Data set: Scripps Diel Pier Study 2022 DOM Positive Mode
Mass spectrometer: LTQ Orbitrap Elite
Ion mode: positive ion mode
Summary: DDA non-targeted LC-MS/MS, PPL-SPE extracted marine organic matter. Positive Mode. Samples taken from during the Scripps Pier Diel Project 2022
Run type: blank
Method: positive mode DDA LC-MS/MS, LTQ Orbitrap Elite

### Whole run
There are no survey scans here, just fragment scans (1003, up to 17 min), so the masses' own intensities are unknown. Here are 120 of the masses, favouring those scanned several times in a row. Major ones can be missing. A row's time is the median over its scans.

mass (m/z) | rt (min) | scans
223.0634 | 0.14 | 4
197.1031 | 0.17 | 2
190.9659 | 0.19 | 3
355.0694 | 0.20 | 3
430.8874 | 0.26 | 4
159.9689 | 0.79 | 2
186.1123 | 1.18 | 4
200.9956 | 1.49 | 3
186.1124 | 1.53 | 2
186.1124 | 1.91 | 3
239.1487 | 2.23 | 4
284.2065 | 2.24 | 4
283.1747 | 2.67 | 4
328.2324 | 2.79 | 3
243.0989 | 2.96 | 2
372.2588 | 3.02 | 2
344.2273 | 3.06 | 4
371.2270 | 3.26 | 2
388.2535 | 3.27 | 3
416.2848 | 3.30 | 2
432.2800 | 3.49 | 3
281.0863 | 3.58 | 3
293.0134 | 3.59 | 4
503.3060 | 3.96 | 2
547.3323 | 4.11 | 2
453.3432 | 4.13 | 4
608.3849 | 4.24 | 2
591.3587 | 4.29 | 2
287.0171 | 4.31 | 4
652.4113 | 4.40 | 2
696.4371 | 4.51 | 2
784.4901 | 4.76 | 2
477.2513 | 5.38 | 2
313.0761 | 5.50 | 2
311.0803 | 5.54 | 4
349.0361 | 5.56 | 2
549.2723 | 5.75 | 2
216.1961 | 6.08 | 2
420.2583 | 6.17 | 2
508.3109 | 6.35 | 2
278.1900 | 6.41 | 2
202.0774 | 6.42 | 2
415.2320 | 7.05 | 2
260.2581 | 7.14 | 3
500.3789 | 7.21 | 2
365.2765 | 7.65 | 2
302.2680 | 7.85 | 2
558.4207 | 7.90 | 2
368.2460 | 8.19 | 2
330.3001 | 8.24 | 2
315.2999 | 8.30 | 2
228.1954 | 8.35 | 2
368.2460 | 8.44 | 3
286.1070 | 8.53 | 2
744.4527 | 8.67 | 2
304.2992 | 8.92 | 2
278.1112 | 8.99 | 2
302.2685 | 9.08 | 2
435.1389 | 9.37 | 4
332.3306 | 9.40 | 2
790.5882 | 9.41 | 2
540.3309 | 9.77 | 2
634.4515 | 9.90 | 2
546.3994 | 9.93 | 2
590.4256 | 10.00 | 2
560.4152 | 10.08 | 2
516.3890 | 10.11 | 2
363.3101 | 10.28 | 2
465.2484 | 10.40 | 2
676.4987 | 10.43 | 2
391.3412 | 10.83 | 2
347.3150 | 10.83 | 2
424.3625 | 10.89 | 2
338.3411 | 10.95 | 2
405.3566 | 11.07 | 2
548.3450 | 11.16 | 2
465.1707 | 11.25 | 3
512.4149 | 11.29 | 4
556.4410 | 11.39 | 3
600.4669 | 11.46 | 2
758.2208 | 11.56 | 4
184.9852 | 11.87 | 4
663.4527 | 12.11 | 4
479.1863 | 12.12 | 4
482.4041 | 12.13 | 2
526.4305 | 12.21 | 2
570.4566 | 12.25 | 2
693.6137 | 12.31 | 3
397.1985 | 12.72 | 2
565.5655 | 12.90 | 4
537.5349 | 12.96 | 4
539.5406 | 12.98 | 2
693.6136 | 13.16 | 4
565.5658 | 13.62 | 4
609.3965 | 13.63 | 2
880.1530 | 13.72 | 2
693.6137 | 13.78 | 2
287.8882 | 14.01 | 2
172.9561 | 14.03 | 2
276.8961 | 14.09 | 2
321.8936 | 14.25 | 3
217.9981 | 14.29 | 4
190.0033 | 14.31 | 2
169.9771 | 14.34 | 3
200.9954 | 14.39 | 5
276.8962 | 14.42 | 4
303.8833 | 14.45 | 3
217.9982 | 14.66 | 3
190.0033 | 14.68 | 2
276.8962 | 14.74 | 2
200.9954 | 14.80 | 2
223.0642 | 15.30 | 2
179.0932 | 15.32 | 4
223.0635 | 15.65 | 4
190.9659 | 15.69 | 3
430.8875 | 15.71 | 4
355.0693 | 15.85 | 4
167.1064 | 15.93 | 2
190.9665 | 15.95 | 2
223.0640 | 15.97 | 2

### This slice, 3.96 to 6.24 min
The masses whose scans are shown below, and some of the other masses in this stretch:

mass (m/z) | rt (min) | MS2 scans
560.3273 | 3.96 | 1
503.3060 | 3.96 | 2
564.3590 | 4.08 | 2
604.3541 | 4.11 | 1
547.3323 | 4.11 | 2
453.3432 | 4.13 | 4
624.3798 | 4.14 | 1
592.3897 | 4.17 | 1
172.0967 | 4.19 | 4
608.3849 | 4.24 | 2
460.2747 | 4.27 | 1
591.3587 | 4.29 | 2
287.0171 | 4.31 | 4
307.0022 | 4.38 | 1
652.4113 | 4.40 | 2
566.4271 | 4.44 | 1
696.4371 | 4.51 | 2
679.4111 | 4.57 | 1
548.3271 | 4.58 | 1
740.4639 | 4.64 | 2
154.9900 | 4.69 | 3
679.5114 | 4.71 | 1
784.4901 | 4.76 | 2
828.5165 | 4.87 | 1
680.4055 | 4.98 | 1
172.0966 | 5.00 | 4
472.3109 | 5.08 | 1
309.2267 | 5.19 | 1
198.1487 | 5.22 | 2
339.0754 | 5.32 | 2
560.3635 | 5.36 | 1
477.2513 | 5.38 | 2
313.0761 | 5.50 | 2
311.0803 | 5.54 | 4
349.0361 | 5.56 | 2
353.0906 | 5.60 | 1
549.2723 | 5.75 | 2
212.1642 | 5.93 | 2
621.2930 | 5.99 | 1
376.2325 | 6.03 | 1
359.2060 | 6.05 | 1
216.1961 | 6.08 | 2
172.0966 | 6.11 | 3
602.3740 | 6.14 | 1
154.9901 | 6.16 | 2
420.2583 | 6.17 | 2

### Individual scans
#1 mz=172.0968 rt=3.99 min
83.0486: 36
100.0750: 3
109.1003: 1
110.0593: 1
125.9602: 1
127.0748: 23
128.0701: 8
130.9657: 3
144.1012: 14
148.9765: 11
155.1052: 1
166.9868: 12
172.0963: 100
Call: C8H14NO3+; most likely C8H13NO3 as [M+H]+. No structure assigned.
Possible structures for C8H13NO3 [M+H]+ (probability):
  1,4-dioxa-8-azaspiro[4.5]decane-8-carbaldehyde, O=CN1CCC2(CC1)OCCO2, p=0.22
  1,4-dioxa-9-azaspiro[4.5]decane-9-carbaldehyde, O=CN1CCCC2(C1)OCCO2, p=0.07
  something else, p=0.71
Peak formulas, by exact mass:
  83.0486 C5H7O+
  100.0750 C5H10NO+
  127.0748 C7H11O2+
  128.0701 C6H10NO2+
  144.1012 C7H14NO2+
  172.0963 C8H14NO3+ (precursor)

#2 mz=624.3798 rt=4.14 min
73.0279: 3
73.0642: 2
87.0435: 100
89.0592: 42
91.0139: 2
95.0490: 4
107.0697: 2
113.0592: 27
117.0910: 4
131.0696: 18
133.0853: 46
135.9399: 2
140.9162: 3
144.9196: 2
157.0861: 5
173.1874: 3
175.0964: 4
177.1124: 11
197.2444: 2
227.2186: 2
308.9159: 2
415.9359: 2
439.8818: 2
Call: By mass alone: 131.0696 C6H11O3+, 113.0592 C6H9O2+, 89.0592 C4H9O2+, 87.0435 C4H7O2+. Often a marker: 89.0592 (polyethylene glycol unit); isomers are possible. No formula scored well. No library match.

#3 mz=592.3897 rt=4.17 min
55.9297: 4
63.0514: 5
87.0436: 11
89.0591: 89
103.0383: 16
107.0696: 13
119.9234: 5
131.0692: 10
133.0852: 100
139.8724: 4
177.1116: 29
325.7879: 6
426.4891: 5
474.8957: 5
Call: C26H58NO13+; most likely C26H54O13 as [M+NH4]+. No structure assigned. Likely class: Organooxygen compounds.
Possible structures for C26H54O13 [M+NH4]+ (probability):
  CCOCCOCCOCCOCCOCCOCCOCCOCCOCCOCCOCCOCCO, p=0.16
  OCCOCCOCCOCCOCCOCCCCOCCOCCOCCOCCOCCOCCO, p=0.09
  something else, p=0.75
Peak formulas, by exact mass:
  87.0436 C4H7O2+
  89.0591 C4H9O2+
  103.0383 C4H7O3+
  107.0696 C4H11O3+
  131.0692 C6H11O3+
  177.1116 C8H17O4+

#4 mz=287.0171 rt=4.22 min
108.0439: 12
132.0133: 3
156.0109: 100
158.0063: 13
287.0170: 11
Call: [M+H]+ of C10H9ClN4O2S; a weak lead is Sulfachloropyridazine, Nc1ccc(S(=O)(=O)Nc2ccc(Cl)nn2)cc1 or something close to it. The selected precursor is its M+2 isotope peak.

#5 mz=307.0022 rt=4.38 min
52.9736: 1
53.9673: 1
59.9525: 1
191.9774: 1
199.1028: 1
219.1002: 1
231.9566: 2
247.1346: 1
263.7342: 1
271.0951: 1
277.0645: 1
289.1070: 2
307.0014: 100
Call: Ion formula C10H9ClN4NaO2S+; adduct and structure open. This ion alone may not settle the call.

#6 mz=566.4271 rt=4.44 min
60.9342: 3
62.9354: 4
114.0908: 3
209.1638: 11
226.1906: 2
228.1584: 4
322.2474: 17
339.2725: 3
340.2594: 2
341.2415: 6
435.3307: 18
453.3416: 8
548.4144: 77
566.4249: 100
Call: C30H56N5O5+; most likely C30H55N5O5 as [M+H]+. No structure assigned.
Possible structures for C30H55N5O5 [M+H]+ (probability):
  O=C1CCCCCNC(=O)CCCCCNC(=O)CCCCCNC(=O)CCCCCNC(=O)CCCCCN1, p=0.45
  something else, p=0.55
Peak formulas, by exact mass:
  114.0908 C6H12NO+
  209.1638 C12H21N2O+
  228.1584 C12H22NO3+
  322.2474 C18H32N3O2+
  339.2725 C18H35N4O2+
  341.2415 C18H33N2O4+
  435.3307 C24H43N4O3+
  453.3416 C24H45N4O4+
  548.4144 C30H54N5O4+
  566.4249 C30H56N5O5+ (precursor)

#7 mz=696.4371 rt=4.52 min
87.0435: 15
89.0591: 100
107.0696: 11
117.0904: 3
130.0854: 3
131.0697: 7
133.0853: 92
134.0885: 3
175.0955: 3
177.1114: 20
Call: Likely HO-PEG15-OH, OCCOCCOCCOCCOCCOCCOCCOCCOCCOCCOCCOCCOCCOCCOCCO (C30H62O16, [M+NH4]+). Likely class: Organooxygen compounds.
Possible structures for C30H62O16 [M+NH4]+ (probability):
  HO-PEG15-OH, OCCOCCOCCOCCOCCOCCOCCOCCOCCOCCOCCOCCOCCOCCOCCO, p=0.89
  something else, p=0.11
Peak formulas, by exact mass:
  87.0435 C4H7O2+
  89.0591 C4H9O2+
  107.0696 C4H11O3+
  131.0697 C6H11O3+
  177.1114 C8H17O4+

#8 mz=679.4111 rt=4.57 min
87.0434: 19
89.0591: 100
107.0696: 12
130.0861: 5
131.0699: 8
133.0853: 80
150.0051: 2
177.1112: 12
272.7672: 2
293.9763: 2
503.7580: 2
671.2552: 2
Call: Comes out with scan 7, and together they fit one molecule, C30H62O16, as [M+NH4]+ there and [M+H]+ here. Likely HO-PEG15-OH, OCCOCCOCCOCCOCCOCCOCCOCCOCCOCCOCCOCCOCCOCCOCCO (C30H62O16, [M+H]+). Likely class: Organooxygen compounds.
Possible structures for C30H62O16 [M+H]+ (probability):
  HO-PEG15-OH, OCCOCCOCCOCCOCCOCCOCCOCCOCCOCCOCCOCCOCCOCCOCCO, p=0.85
  something else, p=0.15
Peak formulas, by exact mass:
  87.0434 C4H7O2+
  89.0591 C4H9O2+
  107.0696 C4H11O3+
  131.0699 C6H11O3+
  177.1112 C8H17O4+

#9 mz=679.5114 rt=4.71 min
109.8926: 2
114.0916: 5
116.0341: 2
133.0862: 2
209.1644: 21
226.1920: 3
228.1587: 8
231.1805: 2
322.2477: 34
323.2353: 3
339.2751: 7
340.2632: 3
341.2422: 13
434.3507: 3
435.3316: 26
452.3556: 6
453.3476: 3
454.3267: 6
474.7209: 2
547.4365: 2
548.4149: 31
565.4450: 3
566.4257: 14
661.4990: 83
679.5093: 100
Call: Ion formula probably C36H67N6O6+.
Peak formulas, by exact mass:
  114.0916 C6H12NO+
  209.1644 C12H21N2O+
  228.1587 C12H22NO3+
  322.2477 C18H32N3O2+
  435.3316 C24H43N4O3+
  452.3556 C24H46N5O3+
  548.4149 C30H54N5O4+
  566.4257 C30H56N5O5+
  661.4990 C36H65N6O5+
  679.5093 C36H67N6O6+ (precursor)

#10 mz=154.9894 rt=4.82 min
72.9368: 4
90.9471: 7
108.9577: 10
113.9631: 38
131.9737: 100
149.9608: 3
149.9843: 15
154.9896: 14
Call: Likely inorganic or metal-containing ion.

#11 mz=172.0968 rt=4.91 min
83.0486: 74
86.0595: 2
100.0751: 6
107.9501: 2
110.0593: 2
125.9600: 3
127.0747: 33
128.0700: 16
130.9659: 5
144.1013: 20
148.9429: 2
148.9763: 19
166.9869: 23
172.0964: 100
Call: Ion formula probably C8H14NO3+.
Possible structures for C8H13NO3 [M+H]+ (probability):
  1,4-dioxa-8-azaspiro[4.5]decane-8-carbaldehyde, O=CN1CCC2(CC1)OCCO2, p=0.30
  something else, p=0.70
Peak formulas, by exact mass:
  83.0486 C5H7O+
  100.0751 C5H10NO+
  127.0747 C7H11O2+
  128.0700 C6H10NO2+
  144.1013 C7H14NO2+
  172.0964 C8H14NO3+ (precursor)

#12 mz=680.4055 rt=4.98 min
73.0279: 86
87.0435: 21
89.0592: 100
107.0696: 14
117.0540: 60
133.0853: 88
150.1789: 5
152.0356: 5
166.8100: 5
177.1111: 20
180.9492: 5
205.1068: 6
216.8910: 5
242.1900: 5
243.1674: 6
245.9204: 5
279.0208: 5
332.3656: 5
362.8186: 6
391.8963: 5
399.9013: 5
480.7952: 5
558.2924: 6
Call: C29H62NO16+; most likely C29H58O16 as [M+NH4]+. No structure assigned. Likely class: Carboxylic acids and derivatives.
Possible structures for C29H58O16 [M+NH4]+ (probability):
  O=COCCOCCOCCOCCOCCOCCOCCOCCOCCOCCOCCOCCOCCOCCO (in silico), p=0.18
  O=C(O)CCOCCOCCOCCOCCOCCOCCOCCOCCOCCOCCOCCOCCOCCO, p=0.07
  COC(=O)COCCOCCOCCOCCOCCOCCOCCOCCOCCOCCOCCOCCOCCO, p=0.04
  something else, p=0.71
Peak formulas, by exact mass:
  73.0279 C3H5O2+
  87.0435 C4H7O2+
  89.0592 C4H9O2+
  107.0696 C4H11O3+
  117.0540 C5H9O3+
  177.1111 C8H17O4+
  205.1068 C9H17O5+
  242.1900 C17H24N+

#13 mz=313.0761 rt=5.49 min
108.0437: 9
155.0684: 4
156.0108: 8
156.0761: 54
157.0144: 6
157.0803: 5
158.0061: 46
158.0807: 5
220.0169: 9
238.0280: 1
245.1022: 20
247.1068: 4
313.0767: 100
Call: By mass alone: 158.0807 C7H12NO3+, 156.0761 C6H10N3O2+, 108.0437 C6H6NO+. Tentative formulas, best first: C12H14FN4O3S+ 0.21. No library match.

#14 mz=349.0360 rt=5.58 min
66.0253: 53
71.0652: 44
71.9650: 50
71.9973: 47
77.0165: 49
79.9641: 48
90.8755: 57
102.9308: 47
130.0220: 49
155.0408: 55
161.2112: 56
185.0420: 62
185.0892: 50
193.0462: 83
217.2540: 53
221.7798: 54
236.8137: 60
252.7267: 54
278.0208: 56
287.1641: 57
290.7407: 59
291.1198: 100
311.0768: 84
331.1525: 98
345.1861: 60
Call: Ion formula C12H14KN4O4S+; adduct and structure open. This ion alone may not settle the call.

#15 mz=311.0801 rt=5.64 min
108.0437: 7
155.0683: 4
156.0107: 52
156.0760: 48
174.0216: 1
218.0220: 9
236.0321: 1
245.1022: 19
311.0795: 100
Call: [M+H]+, C12H14N4O4S, COc1cc(NS(=O)(=O)c2ccc(N)cc2)nc(OC)n1, Sulfadimethoxine [level 2] Regioisomers cannot be ruled out by MS2. Class: Benzenoids / Benzene and substituted derivatives.
Peak formulas, by exact mass:
  108.0437 C6H6NO+
  156.0107 C6H6NO2S+
  156.0760 C6H10N3O2+
  218.0220 C6H8N3O4S+
  245.1022 C12H13N4O2+
  311.0795 C12H15N4O4S+ (precursor)

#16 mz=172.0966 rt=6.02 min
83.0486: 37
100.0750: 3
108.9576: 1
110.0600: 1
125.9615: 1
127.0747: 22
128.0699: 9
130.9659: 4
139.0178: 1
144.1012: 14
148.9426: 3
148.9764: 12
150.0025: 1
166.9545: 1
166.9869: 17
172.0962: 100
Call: Ion formula probably C8H14NO3+.
Possible structures for C8H13NO3 [M+H]+ (probability):
  1,4-dioxa-8-azaspiro[4.5]decane-8-carbaldehyde, O=CN1CCC2(CC1)OCCO2, p=0.30
  something else, p=0.70
Peak formulas, by exact mass:
  83.0486 C5H7O+
  100.0750 C5H10NO+
  127.0747 C7H11O2+
  128.0699 C6H10NO2+
  144.1012 C7H14NO2+
  172.0962 C8H14NO3+ (precursor)

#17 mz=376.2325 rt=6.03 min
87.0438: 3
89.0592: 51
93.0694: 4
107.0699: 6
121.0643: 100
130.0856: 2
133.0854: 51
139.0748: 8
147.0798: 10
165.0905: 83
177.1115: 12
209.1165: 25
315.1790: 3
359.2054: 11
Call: Likely OCCOCCOCCOCCOCCOCCOc1ccccc1 (C18H30O7, [M+NH4]+). Likely class: Phenol ethers.
Possible structures for C18H30O7 [M+NH4]+ (probability):
  OCCOCCOCCOCCOCCOCCOc1ccccc1, p=0.77
  something else, p=0.23
Peak formulas, by exact mass:
  89.0592 C4H9O2+
  107.0699 C4H11O3+
  121.0643 C8H9O+
  139.0748 C8H11O2+
  147.0798 C10H11O+
  165.0905 C10H13O2+
  177.1115 C8H17O4+
  359.2054 C18H31O7+

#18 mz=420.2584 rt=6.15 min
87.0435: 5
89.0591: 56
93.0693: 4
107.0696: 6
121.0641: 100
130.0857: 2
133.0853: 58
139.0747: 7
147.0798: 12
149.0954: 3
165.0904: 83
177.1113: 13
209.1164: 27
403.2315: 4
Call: Likely OCCOCCOCCOCCOCCOCCOCCOc1ccccc1 (C20H34O8, [M+NH4]+). Likely class: Phenol ethers.
Possible structures for C20H34O8 [M+NH4]+ (probability):
  OCCOCCOCCOCCOCCOCCOCCOc1ccccc1, p=0.78
  something else, p=0.22
Peak formulas, by exact mass:
  87.0435 C4H7O2+
  89.0591 C4H9O2+
  93.0693 C7H9+
  107.0696 C4H11O3+
  121.0641 C8H9O+
  139.0747 C8H11O2+
  147.0798 C10H11O+
  165.0904 C10H13O2+
  177.1113 C8H17O4+
  209.1164 C12H17O3+
  403.2315 C20H35O8+

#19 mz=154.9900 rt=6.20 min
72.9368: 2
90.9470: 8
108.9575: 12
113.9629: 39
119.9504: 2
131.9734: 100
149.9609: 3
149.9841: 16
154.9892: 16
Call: Likely inorganic or metal-containing ion.

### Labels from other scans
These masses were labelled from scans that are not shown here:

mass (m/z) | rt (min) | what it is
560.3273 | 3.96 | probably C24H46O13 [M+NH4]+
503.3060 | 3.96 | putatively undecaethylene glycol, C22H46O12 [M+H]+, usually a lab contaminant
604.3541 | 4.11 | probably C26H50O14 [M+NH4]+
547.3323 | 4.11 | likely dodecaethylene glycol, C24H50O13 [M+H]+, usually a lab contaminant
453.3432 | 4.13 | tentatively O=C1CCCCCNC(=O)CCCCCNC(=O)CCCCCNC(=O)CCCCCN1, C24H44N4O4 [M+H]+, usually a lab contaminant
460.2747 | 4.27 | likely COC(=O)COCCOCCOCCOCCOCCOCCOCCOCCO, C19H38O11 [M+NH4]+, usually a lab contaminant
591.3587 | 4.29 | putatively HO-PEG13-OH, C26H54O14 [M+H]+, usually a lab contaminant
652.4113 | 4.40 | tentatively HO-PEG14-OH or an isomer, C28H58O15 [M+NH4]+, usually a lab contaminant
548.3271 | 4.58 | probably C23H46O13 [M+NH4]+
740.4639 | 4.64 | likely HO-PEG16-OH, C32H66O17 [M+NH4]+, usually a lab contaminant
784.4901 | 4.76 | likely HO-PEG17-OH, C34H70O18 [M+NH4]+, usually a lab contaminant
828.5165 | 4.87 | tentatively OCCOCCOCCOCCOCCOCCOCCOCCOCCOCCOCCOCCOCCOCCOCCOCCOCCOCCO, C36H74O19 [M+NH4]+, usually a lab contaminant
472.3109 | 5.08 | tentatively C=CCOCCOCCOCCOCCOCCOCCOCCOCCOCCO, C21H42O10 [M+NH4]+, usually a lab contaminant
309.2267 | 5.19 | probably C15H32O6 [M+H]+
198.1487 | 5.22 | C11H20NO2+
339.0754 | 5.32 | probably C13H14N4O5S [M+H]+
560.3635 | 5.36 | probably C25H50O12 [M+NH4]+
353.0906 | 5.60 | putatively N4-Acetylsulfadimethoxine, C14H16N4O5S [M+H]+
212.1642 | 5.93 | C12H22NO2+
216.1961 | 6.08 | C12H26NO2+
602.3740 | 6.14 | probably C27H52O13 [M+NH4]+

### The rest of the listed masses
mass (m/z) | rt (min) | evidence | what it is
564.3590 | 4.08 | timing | probably [M+NH4]+ of the molecule that gives 547.3323 (likely dodecaethylene glycol), usually a lab contaminant
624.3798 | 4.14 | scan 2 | unknown
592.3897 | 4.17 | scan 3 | probably C26H54O13 [M+NH4]+
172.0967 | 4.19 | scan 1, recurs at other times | probably C8H13NO3 [M+H]+ (perhaps background, or a peak's tail)
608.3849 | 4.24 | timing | probably [M+NH4]+ of the molecule that gives 591.3587 (putatively HO-PEG13-OH), usually a lab contaminant
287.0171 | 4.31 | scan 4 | perhaps an isotope peak of C10H10ClN4O2S+
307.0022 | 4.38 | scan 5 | probably C10H9ClN4NaO2S+
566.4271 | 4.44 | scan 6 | probably C30H55N5O5 [M+H]+
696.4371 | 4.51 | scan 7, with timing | probably [M+NH4]+ of the molecule that gives 679.4111 (likely HO-PEG15-OH), usually a lab contaminant
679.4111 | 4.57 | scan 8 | likely HO-PEG15-OH, C30H62O16 [M+H]+, usually a lab contaminant
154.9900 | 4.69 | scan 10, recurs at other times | probably an inorganic or metal-containing ion (perhaps background, or a peak's tail)
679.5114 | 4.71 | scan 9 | tentatively C36H67N6O6+
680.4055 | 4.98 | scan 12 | probably C29H58O16 [M+NH4]+
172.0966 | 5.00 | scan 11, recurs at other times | tentatively C8H14NO3+ (perhaps background, or a peak's tail)
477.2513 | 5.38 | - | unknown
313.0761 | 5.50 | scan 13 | unknown
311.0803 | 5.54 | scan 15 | putatively Sulfadimethoxine, C12H14N4O4S [M+H]+, often an added standard
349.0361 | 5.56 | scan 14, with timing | probably [M+K]+ of the molecule that gives 311.0803 (putatively Sulfadimethoxine), often an added standard
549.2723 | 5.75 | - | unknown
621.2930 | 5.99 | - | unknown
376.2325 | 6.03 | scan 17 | likely OCCOCCOCCOCCOCCOCCOc1ccccc1, C18H30O7 [M+NH4]+, usually a lab contaminant
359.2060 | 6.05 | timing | probably [M+H]+ of the molecule that gives 376.2325 (likely OCCOCCOCCOCCOCCOCCOc1ccccc1), usually a lab contaminant
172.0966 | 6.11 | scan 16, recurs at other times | tentatively C8H14NO3+ (perhaps background, or a peak's tail)
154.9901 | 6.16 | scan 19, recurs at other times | probably an inorganic or metal-containing ion (perhaps background, or a peak's tail)
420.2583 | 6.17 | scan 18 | likely OCCOCCOCCOCCOCCOCCOCCOc1ccccc1, C20H34O8 [M+NH4]+, usually a lab contaminant

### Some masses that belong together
- At 4.11 min, 2 masses probably come from one molecule, likely dodecaethylene glycol (C24H50O13), usually a lab contaminant: 547.3323 [M+H]+ and 564.3590 [M+NH4]+.
- At 4.29 min, 2 masses probably come from one molecule, putatively HO-PEG13-OH (C26H54O14), usually a lab contaminant: 591.3587 [M+H]+ and 608.3849 [M+NH4]+.
- At 4.57 min, 2 masses probably come from one molecule, likely HO-PEG15-OH (C30H62O16), usually a lab contaminant: 679.4111 [M+H]+ and 696.4371 [M+NH4]+.
- At 5.54 min, 2 masses probably come from one molecule, putatively Sulfadimethoxine (C12H14N4O4S), often an added standard: 311.0803 [M+H]+ and 349.0361 [M+K]+.
- At 6.03 min, 2 masses probably come from one molecule, likely OCCOCCOCCOCCOCCOCCOc1ccccc1 (C18H30O7), usually a lab contaminant: 376.2325 [M+NH4]+ and 359.2060 [M+H]+.